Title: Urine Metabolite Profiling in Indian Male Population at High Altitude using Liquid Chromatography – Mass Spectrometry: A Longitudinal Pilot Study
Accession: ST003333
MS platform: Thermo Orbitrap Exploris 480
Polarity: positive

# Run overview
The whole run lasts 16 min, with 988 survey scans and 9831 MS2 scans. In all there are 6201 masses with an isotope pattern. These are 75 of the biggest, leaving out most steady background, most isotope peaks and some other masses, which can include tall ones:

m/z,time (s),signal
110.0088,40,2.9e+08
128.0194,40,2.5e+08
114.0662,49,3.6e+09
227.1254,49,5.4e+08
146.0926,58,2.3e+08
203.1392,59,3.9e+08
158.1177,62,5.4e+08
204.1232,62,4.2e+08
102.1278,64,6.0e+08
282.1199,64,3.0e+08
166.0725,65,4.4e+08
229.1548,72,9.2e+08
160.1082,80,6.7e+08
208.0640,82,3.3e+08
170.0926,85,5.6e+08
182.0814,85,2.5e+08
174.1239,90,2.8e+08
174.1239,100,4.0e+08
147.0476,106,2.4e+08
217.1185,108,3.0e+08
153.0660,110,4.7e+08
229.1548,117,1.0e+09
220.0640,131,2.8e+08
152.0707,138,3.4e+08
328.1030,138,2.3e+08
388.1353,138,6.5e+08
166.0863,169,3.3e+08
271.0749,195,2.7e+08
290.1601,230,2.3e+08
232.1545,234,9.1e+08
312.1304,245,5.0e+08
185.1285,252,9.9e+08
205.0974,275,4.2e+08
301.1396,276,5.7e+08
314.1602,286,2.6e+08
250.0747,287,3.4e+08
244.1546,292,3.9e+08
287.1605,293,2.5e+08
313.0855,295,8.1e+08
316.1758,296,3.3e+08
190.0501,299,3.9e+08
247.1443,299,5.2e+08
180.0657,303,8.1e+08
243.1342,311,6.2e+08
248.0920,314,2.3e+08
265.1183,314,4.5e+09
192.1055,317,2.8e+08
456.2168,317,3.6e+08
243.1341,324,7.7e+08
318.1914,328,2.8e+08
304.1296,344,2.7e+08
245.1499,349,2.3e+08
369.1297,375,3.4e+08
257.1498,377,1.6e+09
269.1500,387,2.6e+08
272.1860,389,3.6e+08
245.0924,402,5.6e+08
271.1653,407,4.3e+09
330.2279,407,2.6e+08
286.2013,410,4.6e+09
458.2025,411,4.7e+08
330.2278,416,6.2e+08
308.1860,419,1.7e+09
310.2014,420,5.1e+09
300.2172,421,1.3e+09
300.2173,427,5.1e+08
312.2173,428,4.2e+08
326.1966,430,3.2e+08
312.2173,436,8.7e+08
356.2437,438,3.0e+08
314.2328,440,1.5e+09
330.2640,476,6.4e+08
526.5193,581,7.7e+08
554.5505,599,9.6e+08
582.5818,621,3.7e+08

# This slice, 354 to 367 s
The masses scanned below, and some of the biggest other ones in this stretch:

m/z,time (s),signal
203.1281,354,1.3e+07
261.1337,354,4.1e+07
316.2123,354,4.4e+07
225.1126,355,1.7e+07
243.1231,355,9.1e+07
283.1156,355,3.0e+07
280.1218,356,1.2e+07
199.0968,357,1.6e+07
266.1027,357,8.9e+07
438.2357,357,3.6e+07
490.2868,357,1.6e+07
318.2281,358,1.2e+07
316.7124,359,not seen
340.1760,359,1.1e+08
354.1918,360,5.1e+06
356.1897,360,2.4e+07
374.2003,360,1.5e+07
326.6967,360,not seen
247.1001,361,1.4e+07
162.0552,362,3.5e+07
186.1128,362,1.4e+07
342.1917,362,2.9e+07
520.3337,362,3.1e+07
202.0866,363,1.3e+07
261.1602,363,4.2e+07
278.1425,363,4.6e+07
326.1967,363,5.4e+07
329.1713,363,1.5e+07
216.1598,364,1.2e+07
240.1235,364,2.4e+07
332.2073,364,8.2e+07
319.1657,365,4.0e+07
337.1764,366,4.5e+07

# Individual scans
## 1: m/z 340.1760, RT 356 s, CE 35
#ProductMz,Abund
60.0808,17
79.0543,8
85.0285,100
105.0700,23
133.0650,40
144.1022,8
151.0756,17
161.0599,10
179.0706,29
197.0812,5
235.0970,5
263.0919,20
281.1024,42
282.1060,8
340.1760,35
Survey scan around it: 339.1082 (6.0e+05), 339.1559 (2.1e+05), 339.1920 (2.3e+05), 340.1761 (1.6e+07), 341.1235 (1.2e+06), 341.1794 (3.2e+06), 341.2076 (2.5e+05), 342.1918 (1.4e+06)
A weak lead: CAR 10:4;O2, C17H25NO6, [M+H]+. (p = 0.53).
Assigned peaks: 340.1760 C17H26NO6+ precursor; 281.1024 C14H17O6+; 263.0919 C14H15O5+; 235.0970 C13H15O4+; 197.0812 C10H13O4+; 179.0706 C10H11O3+; 161.0599 C10H9O2+; 151.0756 C9H11O2+; 144.1022 C7H14NO2+; 133.0650 C9H9O+; 105.0700 C8H9+; 85.0285 C4H5O2+; 79.0543 C6H7+; 60.0808 C3H10N+

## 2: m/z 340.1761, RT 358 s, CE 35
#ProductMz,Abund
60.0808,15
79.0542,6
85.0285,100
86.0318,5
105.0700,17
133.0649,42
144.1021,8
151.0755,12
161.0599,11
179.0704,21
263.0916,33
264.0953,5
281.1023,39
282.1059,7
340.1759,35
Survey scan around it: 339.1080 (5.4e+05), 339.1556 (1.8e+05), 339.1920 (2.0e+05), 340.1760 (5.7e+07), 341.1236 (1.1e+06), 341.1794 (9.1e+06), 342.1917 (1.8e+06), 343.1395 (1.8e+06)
A weak lead: CAR 10:4;O2, C17H25NO6, [M+H]+. (p = 0.53).
Assigned peaks: 340.1759 C17H26NO6+ precursor; 281.1023 C14H17O6+; 263.0916 C14H15O5+; 179.0704 C10H11O3+; 161.0599 C10H9O2+; 151.0755 C9H11O2+; 144.1021 C7H14NO2+; 133.0649 C9H9O+; 105.0700 C8H9+; 85.0285 C4H5O2+; 79.0542 C6H7+; 60.0808 C3H10N+

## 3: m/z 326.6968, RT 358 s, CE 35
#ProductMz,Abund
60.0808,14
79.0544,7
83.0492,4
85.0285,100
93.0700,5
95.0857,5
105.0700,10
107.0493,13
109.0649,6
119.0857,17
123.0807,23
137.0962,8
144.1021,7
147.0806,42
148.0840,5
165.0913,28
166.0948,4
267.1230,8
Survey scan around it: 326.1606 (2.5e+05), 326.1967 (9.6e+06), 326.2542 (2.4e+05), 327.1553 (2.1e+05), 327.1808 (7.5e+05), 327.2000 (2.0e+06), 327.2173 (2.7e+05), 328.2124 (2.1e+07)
Small ions: 123.0807 C8H11O+, 119.0857 C9H11+, 109.0649 C7H9O+, 107.0493 C7H7O+, 105.0700 C8H9+, 85.0285 C4H5O2+, 79.0544 C6H7+, 60.0808 C3H10N+. Possible markers: 85.0285 (the acylcarnitine marker).

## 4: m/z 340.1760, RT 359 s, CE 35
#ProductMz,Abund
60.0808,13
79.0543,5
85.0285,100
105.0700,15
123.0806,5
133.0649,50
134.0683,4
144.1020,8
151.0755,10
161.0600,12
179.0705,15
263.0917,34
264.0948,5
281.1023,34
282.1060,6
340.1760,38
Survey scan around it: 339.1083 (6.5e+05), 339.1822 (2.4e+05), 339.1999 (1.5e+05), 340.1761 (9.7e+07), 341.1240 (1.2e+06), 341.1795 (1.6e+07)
A weak lead: CAR 10:4;O2, C17H25NO6, [M+H]+. (p = 0.53).
Assigned peaks: 340.1760 C17H26NO6+ precursor; 281.1023 C14H17O6+; 263.0917 C14H15O5+; 179.0705 C10H11O3+; 161.0600 C10H9O2+; 151.0755 C9H11O2+; 144.1020 C7H14NO2+; 133.0649 C9H9O+; 123.0806 C8H11O+; 105.0700 C8H9+; 85.0285 C4H5O2+; 79.0543 C6H7+; 60.0808 C3H10N+

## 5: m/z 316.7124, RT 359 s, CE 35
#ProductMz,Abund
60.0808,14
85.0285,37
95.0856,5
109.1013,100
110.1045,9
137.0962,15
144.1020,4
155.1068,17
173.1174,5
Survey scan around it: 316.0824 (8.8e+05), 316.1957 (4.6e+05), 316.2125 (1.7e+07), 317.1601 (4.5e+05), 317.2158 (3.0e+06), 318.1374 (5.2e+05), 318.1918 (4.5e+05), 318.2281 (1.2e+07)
Small ions: 109.1013 C8H13+, 85.0285 C4H5O2+, 60.0808 C3H10N+. Possible markers: 85.0285 (the acylcarnitine marker).

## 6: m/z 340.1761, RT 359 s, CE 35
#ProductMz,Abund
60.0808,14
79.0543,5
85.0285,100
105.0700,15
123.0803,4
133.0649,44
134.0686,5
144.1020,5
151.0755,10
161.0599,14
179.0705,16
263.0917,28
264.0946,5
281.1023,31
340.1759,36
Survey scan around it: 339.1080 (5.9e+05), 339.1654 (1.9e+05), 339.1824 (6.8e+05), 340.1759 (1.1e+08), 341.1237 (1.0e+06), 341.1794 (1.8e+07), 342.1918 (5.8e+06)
A weak lead: CAR 10:4;O2, C17H25NO6, [M+H]+. (p = 0.53).
Assigned peaks: 340.1759 C17H26NO6+ precursor; 281.1023 C14H17O6+; 263.0917 C14H15O5+; 179.0705 C10H11O3+; 161.0599 C10H9O2+; 151.0755 C9H11O2+; 144.1020 C7H14NO2+; 133.0649 C9H9O+; 123.0803 C8H11O+; 105.0700 C8H9+; 85.0285 C4H5O2+; 79.0543 C6H7+; 60.0808 C3H10N+

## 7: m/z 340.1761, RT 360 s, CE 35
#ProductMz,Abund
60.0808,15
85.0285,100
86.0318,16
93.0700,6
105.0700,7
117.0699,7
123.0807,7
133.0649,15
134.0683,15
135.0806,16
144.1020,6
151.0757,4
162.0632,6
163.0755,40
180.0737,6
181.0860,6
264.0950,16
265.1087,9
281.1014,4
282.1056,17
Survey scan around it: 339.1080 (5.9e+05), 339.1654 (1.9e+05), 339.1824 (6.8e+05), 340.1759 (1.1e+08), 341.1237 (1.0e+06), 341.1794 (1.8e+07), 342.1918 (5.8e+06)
A weak lead: CAR 10:4;O2, C17H25NO6, [M+H]+. (p = 0.52).
Assigned peaks: 281.1014 C14H17O6+; 181.0860 C10H13O3+; 163.0755 C10H11O2+; 151.0757 C9H11O2+; 144.1020 C7H14NO2+; 135.0806 C9H11O+; 133.0649 C9H9O+; 123.0807 C8H11O+; 117.0699 C9H9+; 105.0700 C8H9+; 93.0700 C7H9+; 85.0285 C4H5O2+; 60.0808 C3H10N+

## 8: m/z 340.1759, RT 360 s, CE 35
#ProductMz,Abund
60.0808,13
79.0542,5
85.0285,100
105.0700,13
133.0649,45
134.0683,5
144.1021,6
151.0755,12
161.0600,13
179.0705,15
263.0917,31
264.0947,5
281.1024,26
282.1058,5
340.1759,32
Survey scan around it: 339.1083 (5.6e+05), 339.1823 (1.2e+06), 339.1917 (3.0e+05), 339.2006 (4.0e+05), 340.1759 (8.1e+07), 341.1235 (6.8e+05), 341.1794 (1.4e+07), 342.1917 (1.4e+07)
A weak lead: CAR 10:4;O2, C17H25NO6, [M+H]+. (p = 0.53).
Assigned peaks: 340.1759 C17H26NO6+ precursor; 281.1024 C14H17O6+; 263.0917 C14H15O5+; 179.0705 C10H11O3+; 161.0600 C10H9O2+; 151.0755 C9H11O2+; 144.1021 C7H14NO2+; 133.0649 C9H9O+; 105.0700 C8H9+; 85.0285 C4H5O2+; 79.0542 C6H7+; 60.0808 C3H10N+

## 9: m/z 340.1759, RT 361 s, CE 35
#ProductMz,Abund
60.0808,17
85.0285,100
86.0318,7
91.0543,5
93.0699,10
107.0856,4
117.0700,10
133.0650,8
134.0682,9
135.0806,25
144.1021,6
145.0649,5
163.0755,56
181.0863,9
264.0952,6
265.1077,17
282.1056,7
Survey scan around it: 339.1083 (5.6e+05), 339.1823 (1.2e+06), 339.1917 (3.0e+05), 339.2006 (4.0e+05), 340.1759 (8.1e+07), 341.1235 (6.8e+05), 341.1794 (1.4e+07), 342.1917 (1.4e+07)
A weak lead: CAR 10:4;O2, C17H25NO6, [M+H]+. (p = 0.52).
Assigned peaks: 265.1077 C14H17O5+; 181.0863 C10H13O3+; 163.0755 C10H11O2+; 145.0649 C10H9O+; 144.1021 C7H14NO2+; 135.0806 C9H11O+; 133.0650 C9H9O+; 117.0700 C9H9+; 107.0856 C8H11+; 93.0699 C7H9+; 91.0543 C7H7+; 85.0285 C4H5O2+; 60.0808 C3H10N+

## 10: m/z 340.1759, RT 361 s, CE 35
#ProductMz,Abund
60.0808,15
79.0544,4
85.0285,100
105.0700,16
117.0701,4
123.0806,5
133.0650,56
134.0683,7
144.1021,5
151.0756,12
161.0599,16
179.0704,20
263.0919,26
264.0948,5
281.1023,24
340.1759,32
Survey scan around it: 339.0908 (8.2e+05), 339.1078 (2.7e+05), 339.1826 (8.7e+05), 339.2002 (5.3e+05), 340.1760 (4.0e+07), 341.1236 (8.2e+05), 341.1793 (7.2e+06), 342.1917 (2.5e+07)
A weak lead: CAR 10:4;O2, C17H25NO6, [M+H]+. (p = 0.53).
Assigned peaks: 340.1759 C17H26NO6+ precursor; 281.1023 C14H17O6+; 263.0919 C14H15O5+; 179.0704 C10H11O3+; 161.0599 C10H9O2+; 151.0756 C9H11O2+; 144.1021 C7H14NO2+; 133.0650 C9H9O+; 123.0806 C8H11O+; 117.0701 C9H9+; 105.0700 C8H9+; 85.0285 C4H5O2+; 79.0544 C6H7+; 60.0808 C3H10N+

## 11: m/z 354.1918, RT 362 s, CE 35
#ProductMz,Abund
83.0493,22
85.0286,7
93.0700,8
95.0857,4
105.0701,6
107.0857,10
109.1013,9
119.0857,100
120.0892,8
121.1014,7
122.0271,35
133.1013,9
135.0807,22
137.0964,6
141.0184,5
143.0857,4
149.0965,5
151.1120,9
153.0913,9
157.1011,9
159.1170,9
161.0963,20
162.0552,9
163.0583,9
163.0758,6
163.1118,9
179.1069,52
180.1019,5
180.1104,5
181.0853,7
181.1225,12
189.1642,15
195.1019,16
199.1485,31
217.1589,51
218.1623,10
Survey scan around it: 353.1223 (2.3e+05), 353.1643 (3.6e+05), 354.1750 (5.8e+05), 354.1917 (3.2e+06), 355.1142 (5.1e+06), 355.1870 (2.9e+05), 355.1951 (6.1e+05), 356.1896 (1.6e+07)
Tentative composition C18H28NO6+. The call may need more than this one scan. (p = 0.67).
Assigned peaks: 217.1589 C15H21O+; 199.1485 C15H19+; 195.1019 C11H15O3+; 189.1642 C14H21+; 181.1225 C11H17O2+; 181.0853 C10H13O3+; 180.1019 C10H14NO2+; 179.1069 C11H15O2+; 163.1118 C11H15O+; 163.0758 C10H11O2+; 162.0552 C9H8NO2+; 161.0963 C11H13O+; 159.1170 C12H15+; 157.1011 C12H13+; 153.0913 C9H13O2+; 151.1120 C10H15O+; 149.0965 C10H13O+; 143.0857 C11H11+; 141.0184 C6H5O4+; 137.0964 C9H13O+; 135.0807 C9H11O+; 133.1013 C10H13+; 121.1014 C9H13+; 119.0857 C9H11+; 109.1013 C8H13+; 107.0857 C8H11+; 105.0701 C8H9+; 95.0857 C7H11+; 93.0700 C7H9+; 85.0286 C4H5O2+; 83.0493 C5H7O+

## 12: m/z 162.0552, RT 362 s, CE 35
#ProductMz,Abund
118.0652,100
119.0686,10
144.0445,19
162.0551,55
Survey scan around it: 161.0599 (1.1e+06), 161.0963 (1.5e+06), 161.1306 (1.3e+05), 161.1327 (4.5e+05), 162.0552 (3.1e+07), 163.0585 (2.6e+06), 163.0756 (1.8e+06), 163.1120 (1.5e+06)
Likely Indole-3-carboxylic acid, O=C(O)c1c[nH]c2ccccc12 or a close isomer (C9H7NO2, [M+H]+). (p = 0.76). Likely class: Indoles and derivatives.
Assigned peaks: 162.0551 C9H8NO2+ precursor; 144.0445 C9H6NO+; 118.0652 C8H8N+

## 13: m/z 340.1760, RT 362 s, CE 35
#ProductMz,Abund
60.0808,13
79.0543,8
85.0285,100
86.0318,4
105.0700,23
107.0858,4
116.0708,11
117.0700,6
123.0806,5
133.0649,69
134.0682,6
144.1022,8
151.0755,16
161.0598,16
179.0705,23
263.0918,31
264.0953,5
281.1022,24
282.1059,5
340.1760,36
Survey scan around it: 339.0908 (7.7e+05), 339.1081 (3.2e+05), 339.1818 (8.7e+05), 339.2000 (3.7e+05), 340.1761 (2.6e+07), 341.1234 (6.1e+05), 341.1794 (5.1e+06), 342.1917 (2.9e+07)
A weak lead: CAR 10:4;O2, C17H25NO6, [M+H]+. (p = 0.53).
Assigned peaks: 340.1760 C17H26NO6+ precursor; 281.1022 C14H17O6+; 263.0918 C14H15O5+; 179.0705 C10H11O3+; 161.0598 C10H9O2+; 151.0755 C9H11O2+; 144.1022 C7H14NO2+; 133.0649 C9H9O+; 123.0806 C8H11O+; 117.0700 C9H9+; 116.0708 C5H10NO2+; 107.0858 C8H11+; 105.0700 C8H9+; 85.0285 C4H5O2+; 79.0543 C6H7+; 60.0808 C3H10N+

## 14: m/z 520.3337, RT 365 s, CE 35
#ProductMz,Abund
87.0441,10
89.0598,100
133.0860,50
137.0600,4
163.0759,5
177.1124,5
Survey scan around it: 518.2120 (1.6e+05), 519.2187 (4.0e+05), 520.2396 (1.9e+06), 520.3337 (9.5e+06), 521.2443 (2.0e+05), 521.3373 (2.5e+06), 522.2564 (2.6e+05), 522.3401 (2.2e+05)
Tentative: undecaethylene glycol (C22H46O12, [M+NH4]+), C(COCCO)OCCOCCOCCOCCOCCOCCOCCOCCOCCO, or a close isomer.
Assigned peaks: 177.1124 C8H17O4+; 133.0860 C6H13O3+; 89.0598 C4H9O2+; 87.0441 C4H7O2+

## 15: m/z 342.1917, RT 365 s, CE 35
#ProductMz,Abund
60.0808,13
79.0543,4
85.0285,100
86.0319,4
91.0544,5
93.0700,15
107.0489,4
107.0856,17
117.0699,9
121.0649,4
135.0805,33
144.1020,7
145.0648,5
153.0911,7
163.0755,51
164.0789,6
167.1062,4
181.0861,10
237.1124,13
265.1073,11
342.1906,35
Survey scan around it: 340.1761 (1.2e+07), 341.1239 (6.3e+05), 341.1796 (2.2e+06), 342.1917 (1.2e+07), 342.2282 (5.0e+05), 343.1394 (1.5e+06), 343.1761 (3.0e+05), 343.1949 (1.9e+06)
CAR 10:3;O2, C17H27NO6, [M+H]+; acylcarnitine by its class-specific fragments. The places of the oxygens and of any double bond are not determined.
Assigned peaks: 342.1906 C17H28NO6+ precursor; 265.1073 C14H17O5+; 237.1124 C13H17O4+; 181.0861 C10H13O3+; 167.1062 C10H15O2+; 163.0755 C10H11O2+; 153.0911 C9H13O2+; 145.0648 C10H9O+; 144.1020 C7H14NO2+; 135.0805 C9H11O+; 121.0649 C8H9O+; 117.0699 C9H9+; 107.0856 C8H11+; 107.0489 C7H7O+; 93.0700 C7H9+; 91.0544 C7H7+; 85.0285 C4H5O2+; 79.0543 C6H7+; 60.0808 C3H10N+

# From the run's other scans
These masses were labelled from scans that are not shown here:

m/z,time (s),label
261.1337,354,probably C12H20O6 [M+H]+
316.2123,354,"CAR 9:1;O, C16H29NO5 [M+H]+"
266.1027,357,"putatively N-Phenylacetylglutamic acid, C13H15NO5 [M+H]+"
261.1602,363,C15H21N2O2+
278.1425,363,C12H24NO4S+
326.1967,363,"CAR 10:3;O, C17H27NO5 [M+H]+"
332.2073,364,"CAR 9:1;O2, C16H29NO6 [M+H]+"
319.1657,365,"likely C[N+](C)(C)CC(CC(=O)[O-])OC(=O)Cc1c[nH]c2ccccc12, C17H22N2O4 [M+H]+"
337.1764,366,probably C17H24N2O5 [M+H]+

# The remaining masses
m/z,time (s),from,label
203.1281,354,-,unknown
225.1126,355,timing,probably [M+H-2H2O]+ of the molecule that gives 261.1337 (C12H20O6)
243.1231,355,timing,probably [M+H-H2O]+ of the molecule that gives 261.1337 (C12H20O6)
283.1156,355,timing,probably [M+Na]+ of the molecule that gives 261.1337 (C12H20O6)
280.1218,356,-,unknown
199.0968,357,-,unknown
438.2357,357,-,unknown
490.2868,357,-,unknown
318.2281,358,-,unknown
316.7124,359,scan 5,unknown
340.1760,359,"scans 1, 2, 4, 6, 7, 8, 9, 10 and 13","tentatively CAR 10:4;O2, C17H25NO6 [M+H]+"
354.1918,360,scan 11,tentatively C18H28NO6+
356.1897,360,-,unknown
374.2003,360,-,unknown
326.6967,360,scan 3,unknown
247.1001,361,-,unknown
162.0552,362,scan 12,"likely Indole-3-carboxylic acid or an isomer, C9H7NO2 [M+H]+"
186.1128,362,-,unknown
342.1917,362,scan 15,"CAR 10:3;O2, C17H27NO6 [M+H]+"
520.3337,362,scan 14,"tentatively undecaethylene glycol or an isomer, C22H46O12 [M+NH4]+, usually a lab contaminant"
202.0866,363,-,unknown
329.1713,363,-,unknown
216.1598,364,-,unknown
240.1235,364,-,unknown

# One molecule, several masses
- At 354 s, 4 masses probably come from one molecule, C12H20O6: 261.1337 [M+H]+, 283.1156 [M+Na]+, 243.1231 [M+H-H2O]+ and 225.1126 [M+H-2H2O]+.